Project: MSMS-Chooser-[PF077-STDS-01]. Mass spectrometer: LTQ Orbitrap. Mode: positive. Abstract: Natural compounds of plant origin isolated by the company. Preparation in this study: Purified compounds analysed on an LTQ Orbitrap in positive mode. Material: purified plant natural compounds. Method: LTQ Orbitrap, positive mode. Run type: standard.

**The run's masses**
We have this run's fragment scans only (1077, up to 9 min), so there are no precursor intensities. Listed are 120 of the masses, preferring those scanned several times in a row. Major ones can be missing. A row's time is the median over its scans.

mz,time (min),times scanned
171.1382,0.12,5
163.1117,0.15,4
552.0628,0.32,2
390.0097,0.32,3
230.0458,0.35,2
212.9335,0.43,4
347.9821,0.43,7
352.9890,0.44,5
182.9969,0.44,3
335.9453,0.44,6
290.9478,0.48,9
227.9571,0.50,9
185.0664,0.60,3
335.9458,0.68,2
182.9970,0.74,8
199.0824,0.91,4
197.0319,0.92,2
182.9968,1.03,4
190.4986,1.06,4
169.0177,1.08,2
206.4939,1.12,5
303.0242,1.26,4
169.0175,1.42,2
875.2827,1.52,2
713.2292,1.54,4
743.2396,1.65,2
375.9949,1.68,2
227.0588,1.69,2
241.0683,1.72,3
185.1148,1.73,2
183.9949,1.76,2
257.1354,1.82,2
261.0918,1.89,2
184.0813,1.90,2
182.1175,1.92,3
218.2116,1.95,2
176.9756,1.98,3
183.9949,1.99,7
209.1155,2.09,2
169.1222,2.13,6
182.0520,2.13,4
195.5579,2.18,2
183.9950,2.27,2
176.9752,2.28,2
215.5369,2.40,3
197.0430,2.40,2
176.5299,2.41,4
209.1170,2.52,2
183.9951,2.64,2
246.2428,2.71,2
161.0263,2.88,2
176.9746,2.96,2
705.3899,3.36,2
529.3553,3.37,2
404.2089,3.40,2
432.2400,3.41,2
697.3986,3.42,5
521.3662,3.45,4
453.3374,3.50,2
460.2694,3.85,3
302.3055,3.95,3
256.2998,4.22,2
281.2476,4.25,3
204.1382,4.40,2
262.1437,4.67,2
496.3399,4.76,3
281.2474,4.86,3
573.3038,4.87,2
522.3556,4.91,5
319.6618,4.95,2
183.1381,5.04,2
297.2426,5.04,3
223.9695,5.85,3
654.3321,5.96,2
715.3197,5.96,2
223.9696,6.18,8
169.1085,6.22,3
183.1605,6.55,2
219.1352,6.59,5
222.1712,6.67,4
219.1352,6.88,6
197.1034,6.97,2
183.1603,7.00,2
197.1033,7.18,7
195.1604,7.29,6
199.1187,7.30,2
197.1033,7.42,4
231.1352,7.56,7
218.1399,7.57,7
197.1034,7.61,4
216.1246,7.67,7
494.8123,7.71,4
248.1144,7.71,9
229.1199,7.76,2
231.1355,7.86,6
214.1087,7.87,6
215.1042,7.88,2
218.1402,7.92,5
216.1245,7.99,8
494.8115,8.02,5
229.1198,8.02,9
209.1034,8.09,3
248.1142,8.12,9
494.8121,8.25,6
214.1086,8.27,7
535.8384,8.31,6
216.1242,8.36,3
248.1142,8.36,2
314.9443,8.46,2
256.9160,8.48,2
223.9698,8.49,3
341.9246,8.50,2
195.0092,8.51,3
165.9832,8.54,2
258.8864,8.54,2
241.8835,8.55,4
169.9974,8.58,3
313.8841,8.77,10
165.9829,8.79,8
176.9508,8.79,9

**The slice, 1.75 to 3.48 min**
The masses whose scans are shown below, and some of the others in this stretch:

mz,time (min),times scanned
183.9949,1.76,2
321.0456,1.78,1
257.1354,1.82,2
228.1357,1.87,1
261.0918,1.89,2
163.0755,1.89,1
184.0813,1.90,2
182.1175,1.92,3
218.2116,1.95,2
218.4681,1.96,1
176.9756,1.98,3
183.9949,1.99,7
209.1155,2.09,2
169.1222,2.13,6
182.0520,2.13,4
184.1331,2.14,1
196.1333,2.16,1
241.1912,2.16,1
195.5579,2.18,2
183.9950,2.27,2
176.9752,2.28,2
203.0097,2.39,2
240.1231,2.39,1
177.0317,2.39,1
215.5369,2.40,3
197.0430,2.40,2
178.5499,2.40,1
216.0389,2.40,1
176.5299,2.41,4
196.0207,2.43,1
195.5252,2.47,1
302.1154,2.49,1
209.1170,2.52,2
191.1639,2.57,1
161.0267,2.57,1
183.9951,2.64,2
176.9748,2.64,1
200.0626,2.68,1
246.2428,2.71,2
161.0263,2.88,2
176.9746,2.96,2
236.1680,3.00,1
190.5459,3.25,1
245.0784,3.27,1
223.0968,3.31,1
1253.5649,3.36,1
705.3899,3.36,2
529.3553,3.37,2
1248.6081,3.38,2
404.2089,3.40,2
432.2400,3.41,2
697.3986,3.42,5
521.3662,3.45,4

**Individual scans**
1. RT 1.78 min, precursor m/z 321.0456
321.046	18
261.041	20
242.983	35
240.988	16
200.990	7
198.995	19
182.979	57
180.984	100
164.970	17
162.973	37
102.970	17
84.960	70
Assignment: Reads as inorganic or metal-containing ion.

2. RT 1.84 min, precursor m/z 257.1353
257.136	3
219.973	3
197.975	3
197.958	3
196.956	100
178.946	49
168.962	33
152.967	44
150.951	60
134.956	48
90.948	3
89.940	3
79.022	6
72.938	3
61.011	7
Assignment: Reads as inorganic or metal-containing ion.

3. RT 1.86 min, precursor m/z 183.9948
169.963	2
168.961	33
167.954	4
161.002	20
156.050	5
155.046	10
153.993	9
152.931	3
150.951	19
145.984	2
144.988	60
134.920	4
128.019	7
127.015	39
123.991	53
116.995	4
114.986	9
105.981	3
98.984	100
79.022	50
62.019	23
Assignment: Reads as inorganic or metal-containing ion. This scan alone may not settle the call.

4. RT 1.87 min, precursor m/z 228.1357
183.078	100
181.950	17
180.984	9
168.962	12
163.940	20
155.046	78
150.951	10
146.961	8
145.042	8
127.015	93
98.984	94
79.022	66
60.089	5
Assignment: Likely formula C8H19O4P ([M+NH4]+, ion C8H23NO4P+).
Peak formulas, by exact mass:
m/z 98.984 H4O4P+
m/z 127.015 C2H8O4P+
m/z 155.046 C4H12O4P+ (loss of C4H11N)
m/z 183.078 C6H16O4P+ (loss of C2H7N)

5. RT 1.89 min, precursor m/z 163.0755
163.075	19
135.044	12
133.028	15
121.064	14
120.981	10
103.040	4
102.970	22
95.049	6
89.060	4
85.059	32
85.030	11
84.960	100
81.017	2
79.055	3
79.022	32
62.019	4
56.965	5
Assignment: Ion formula probably C10H11O2+. The call may need more than this one scan. Much of the strong signal is not assigned to this ion.

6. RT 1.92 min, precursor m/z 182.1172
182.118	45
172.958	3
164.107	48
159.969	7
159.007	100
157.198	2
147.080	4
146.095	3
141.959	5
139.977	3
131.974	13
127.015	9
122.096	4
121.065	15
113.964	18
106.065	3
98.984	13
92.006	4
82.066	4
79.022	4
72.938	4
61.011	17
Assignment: The ion is C10H16NO2+. Much of the strong signal is not assigned to this ion.

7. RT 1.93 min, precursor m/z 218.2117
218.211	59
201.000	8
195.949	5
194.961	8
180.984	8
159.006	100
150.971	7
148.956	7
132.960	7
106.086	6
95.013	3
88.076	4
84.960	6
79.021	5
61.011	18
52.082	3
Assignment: The ion is C12H28NO2+. Much of the strong signal is not assigned to this ion.

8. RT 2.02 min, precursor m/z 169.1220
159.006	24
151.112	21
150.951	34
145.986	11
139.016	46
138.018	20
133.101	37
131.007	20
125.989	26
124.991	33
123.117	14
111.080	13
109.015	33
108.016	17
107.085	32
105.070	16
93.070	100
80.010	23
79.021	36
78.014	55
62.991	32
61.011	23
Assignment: The ion is C10H17O2+. This scan alone may not settle the call. Much of the strong signal is not assigned to this ion.

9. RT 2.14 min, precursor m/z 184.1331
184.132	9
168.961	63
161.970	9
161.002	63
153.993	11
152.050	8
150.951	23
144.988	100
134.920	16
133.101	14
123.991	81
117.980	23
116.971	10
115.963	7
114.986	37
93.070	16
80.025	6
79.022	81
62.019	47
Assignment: Ion formula probably C10H18NO2+. Another ion of the same compound would help confirm this. Much of the strong signal is not assigned to this ion.

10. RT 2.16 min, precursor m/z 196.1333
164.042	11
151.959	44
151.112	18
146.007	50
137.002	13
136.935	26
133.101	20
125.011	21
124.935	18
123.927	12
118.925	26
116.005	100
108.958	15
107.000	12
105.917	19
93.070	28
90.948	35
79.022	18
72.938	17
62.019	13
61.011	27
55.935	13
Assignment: Ion formula probably C11H18NO2+. The call may need more than this one scan. Much of the strong signal is not assigned to this ion.

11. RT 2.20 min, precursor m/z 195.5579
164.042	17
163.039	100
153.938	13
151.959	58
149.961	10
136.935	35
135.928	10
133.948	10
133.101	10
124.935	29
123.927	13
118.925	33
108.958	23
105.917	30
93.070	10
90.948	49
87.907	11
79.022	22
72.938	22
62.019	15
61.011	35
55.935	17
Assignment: Reads as inorganic or metal-containing ion.

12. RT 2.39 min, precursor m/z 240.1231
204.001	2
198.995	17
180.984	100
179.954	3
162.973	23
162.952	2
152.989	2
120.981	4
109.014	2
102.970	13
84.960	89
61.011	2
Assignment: Reads as inorganic or metal-containing ion.

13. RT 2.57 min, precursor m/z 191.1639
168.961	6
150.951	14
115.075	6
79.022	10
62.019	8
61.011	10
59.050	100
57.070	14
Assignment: Likely formula C10H22O3 ([M+H]+, ion C10H23O3+).
Peak formulas, by exact mass:
m/z 57.070 C4H9+
m/z 59.050 C3H7O+
Possible structures for C10H22O3 [M+H]+ (probability):
3-(3-butoxypropoxy)propan-1-ol, CCCCOCCCOCCCO (in silico), p=7%
1-(1-butoxypropan-2-yloxy)propan-2-ol, CCCCOCC(C)OCC(C)O, p=6%
2-(3-butoxypropoxy)propan-2-ol, CCCCOCCCOC(C)(C)O, p=5%
not listed, p=82%

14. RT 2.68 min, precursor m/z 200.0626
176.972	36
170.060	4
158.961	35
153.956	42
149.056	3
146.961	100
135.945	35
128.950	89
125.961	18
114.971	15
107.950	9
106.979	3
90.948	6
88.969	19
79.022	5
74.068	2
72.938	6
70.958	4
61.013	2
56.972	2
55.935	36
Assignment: Reads as inorganic or metal-containing ion.

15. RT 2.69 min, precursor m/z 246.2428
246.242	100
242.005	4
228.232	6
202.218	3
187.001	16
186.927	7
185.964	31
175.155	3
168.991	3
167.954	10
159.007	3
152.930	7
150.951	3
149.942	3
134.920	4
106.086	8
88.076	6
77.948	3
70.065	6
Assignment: The ion is C14H32NO2+.

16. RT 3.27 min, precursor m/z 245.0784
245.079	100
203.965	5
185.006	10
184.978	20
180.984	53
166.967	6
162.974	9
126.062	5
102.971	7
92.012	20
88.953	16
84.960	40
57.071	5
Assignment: The ion is C12H14NaO4+. Another ion of the same compound would help confirm this. Much of the strong signal is not assigned to this ion.

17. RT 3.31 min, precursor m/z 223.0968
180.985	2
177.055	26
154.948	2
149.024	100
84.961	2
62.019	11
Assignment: C12H14O4, seen as [M+H]+; assigned to Diethyl phthalate, CCOC(=O)c1ccccc1C(=O)OCC. Likely class: Benzene and substituted derivatives.
Peak formulas, by exact mass:
m/z 149.024 C8H5O3+ (loss of C4H10O)
m/z 177.055 C10H9O3+ (loss of C2H6O)
Possible structures for C12H14O4 [M+H]+ (probability):
Diethyl phthalate, CCOC(=O)c1ccccc1C(=O)OCC, p=90%
3,3-diethoxy-2-benzofuran-1-one, CCOC1(OCC)OC(=O)c2ccccc21, p=5%
not listed, p=5%

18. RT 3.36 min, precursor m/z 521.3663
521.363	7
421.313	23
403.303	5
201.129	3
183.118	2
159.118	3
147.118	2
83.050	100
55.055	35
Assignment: Fragments with one fitting formula: 83.050 C5H7O+, 55.055 C4H7+. Formula candidates: C27H53O9+ 0.28.

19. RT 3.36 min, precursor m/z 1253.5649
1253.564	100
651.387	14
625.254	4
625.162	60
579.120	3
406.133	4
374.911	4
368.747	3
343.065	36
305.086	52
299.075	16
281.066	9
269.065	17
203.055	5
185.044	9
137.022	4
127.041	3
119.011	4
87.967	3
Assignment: The ion is C59H90NaO27+. Likely class: Prenol lipids. Another ion of the same compound would help confirm this.
Peak formulas, by exact mass:
m/z 119.011 C5H4NaO2+
m/z 137.022 C5H6NaO3+
m/z 185.044 C8H9O5+
m/z 203.055 C8H11O6+
m/z 281.066 C13H13O7+
m/z 1253.564 C59H90NaO27+ (precursor)

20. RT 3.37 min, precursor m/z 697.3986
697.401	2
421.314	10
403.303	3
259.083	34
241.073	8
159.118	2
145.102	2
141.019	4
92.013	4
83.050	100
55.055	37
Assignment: Fragments with one fitting formula: 83.050 C5H7O+, 55.055 C4H7+.

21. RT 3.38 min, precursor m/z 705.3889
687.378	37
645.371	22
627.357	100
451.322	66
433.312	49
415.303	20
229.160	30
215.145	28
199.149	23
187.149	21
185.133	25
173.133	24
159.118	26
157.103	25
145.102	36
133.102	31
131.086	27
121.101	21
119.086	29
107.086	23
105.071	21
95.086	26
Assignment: Formula only (level 4): ion C42H52F3N2O4+; adduct uncertain.
Peak formulas, by exact mass:
m/z 95.086 C7H11+
m/z 157.103 C9H14FO+
m/z 215.145 C12H20FO2+
m/z 687.378 C42H50F3N2O3+ (loss of H2O)

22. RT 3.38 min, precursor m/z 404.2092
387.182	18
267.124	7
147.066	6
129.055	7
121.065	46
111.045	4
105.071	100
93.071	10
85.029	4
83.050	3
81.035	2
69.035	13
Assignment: Likely formula C22H26O6 ([M+NH4]+, ion C22H30NO6+). This scan alone may not settle the call.
Peak formulas, by exact mass:
m/z 69.035 C4H5O+
m/z 85.029 C4H5O2+
m/z 93.071 C7H9+
m/z 105.071 C8H9+
m/z 111.045 C6H7O2+
m/z 121.065 C8H9O+
m/z 129.055 C6H9O3+
m/z 147.066 C6H11O4+
m/z 267.124 C14H19O5+
m/z 387.182 C22H27O6+ (loss of NH3)
Possible structures for C22H26O6 [M+NH4]+ (probability):
Cc1ccc(C2OC3COC(c4ccc(C)cc4)OC3C(C(O)CO)O2)cc1, p=42%
Cc1ccc(C2OCC(C(O)C(O)C3COC(c4ccc(C)cc4)O3)O2)cc1, p=8%
Cc1ccccc1C1OC2COC(c3ccccc3C)OC2C(C(O)CO)O1, p=4%
Cc1ccc(C2OCC(C3OC(c4ccc(C)cc4)OC3C(O)CO)O2)cc1, p=3%
not listed, p=43%

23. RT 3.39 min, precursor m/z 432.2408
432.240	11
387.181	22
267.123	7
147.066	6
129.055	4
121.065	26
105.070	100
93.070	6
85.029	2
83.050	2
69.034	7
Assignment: Ion formula probably C24H34NO6+. This scan alone may not settle the call.
Peak formulas, by exact mass:
m/z 69.034 C4H5O+
m/z 93.070 C7H9+
m/z 105.070 C8H9+
m/z 121.065 C8H9O+
m/z 147.066 C6H11O4+
m/z 267.123 C14H19O5+
m/z 387.181 C22H27O6+ (loss of C2H7N)
m/z 432.240 C24H34NO6+ (precursor)

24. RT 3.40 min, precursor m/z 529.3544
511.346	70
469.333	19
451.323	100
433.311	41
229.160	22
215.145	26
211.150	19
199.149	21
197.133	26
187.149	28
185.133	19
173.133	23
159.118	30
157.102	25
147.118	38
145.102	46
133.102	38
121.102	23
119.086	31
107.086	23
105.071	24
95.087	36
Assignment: The ion is C32H49O6+.
Peak formulas, by exact mass:
m/z 95.087 C7H11+
m/z 105.071 C8H9+
m/z 107.086 C8H11+
m/z 119.086 C9H11+
m/z 121.102 C9H13+
m/z 133.102 C10H13+
m/z 145.102 C11H13+
m/z 147.118 C11H15+
m/z 157.102 C12H13+
m/z 159.118 C12H15+
m/z 173.133 C13H17+
m/z 185.133 C14H17+
m/z 187.149 C14H19+
m/z 197.133 C15H17+
m/z 199.149 C15H19+
m/z 211.150 C16H19+
m/z 215.145 C15H19O+
m/z 229.160 C16H21O+
m/z 433.311 C30H41O2+
m/z 451.323 C30H43O3+ (loss of C2H6O3)
m/z 469.333 C30H45O4+ (loss of C2H4O2)
m/z 511.346 C32H47O5+ (loss of H2O)

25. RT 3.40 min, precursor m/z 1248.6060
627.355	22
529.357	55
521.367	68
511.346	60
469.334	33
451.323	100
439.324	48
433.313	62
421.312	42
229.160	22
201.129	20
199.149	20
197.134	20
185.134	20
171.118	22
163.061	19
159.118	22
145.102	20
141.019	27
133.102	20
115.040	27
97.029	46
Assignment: The ion is C59H94NO27+. Likely class: Prenol lipids.
Peak formulas, by exact mass:
m/z 97.029 C5H5O2+
m/z 115.040 C5H7O3+
m/z 133.102 C10H13+
m/z 141.019 C6H5O4+
m/z 145.102 C11H13+
m/z 159.118 C12H15+
m/z 163.061 C6H11O5+
m/z 171.118 C13H15+
m/z 185.134 C14H17+
m/z 197.134 C15H17+
m/z 199.149 C15H19+
m/z 201.129 C14H17O+
m/z 229.160 C16H21O+

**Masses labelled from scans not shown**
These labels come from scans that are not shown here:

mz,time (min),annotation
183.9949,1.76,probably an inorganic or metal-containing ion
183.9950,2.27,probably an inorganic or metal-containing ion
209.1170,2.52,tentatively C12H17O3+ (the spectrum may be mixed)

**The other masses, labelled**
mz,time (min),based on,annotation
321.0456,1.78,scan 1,probably an inorganic or metal-containing ion
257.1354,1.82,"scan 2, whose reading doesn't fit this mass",not assigned
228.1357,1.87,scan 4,probably C8H19O4P [M+NH4]+
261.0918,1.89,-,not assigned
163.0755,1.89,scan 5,tentatively C10H11O2+ (the spectrum may be mixed)
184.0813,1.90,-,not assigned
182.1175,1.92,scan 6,probably C10H16NO2+ (the spectrum may be mixed)
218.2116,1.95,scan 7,probably C12H28NO2+ (the spectrum may be mixed)
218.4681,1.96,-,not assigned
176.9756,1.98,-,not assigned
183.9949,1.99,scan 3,probably an inorganic or metal-containing ion
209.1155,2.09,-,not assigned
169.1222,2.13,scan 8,probably C10H17O2+ (the spectrum may be mixed)
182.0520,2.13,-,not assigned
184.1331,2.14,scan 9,tentatively C10H18NO2+ (the spectrum may be mixed)
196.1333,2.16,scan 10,tentatively C11H18NO2+ (the spectrum may be mixed)
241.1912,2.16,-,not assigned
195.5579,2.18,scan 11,probably an inorganic or metal-containing ion
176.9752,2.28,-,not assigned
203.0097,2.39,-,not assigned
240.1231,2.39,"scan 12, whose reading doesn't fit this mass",not assigned
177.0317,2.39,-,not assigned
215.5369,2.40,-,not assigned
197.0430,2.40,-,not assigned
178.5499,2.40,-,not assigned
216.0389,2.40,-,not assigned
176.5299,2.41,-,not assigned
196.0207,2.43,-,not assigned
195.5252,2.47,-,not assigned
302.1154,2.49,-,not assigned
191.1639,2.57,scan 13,probably C10H22O3 [M+H]+
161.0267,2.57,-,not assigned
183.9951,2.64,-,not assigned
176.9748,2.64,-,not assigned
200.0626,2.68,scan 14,probably an inorganic or metal-containing ion
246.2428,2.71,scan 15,probably C14H32NO2+
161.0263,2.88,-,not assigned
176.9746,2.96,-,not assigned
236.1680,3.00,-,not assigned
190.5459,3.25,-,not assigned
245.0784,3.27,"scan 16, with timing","probably [M+Na]+ of the molecule that gives 223.0968 (Diethyl phthalate), usually a lab contaminant"
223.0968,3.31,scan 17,"Diethyl phthalate, C12H14O4 [M+H]+, usually a lab contaminant"
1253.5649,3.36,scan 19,probably C59H90NaO27+
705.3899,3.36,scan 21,C42H52F3N2O4+
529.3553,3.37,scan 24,C32H49O6+
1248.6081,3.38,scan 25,C59H94NO27+
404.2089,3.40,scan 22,probably C22H26O6 [M+NH4]+
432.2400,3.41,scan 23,tentatively C24H34NO6+
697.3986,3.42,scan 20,not assigned
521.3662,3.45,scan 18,not assigned

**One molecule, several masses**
- At 3.31 min, 2 masses probably come from one molecule, Diethyl phthalate (C12H14O4), usually a lab contaminant: 223.0968 [M+H]+ and 245.0784 [M+Na]+.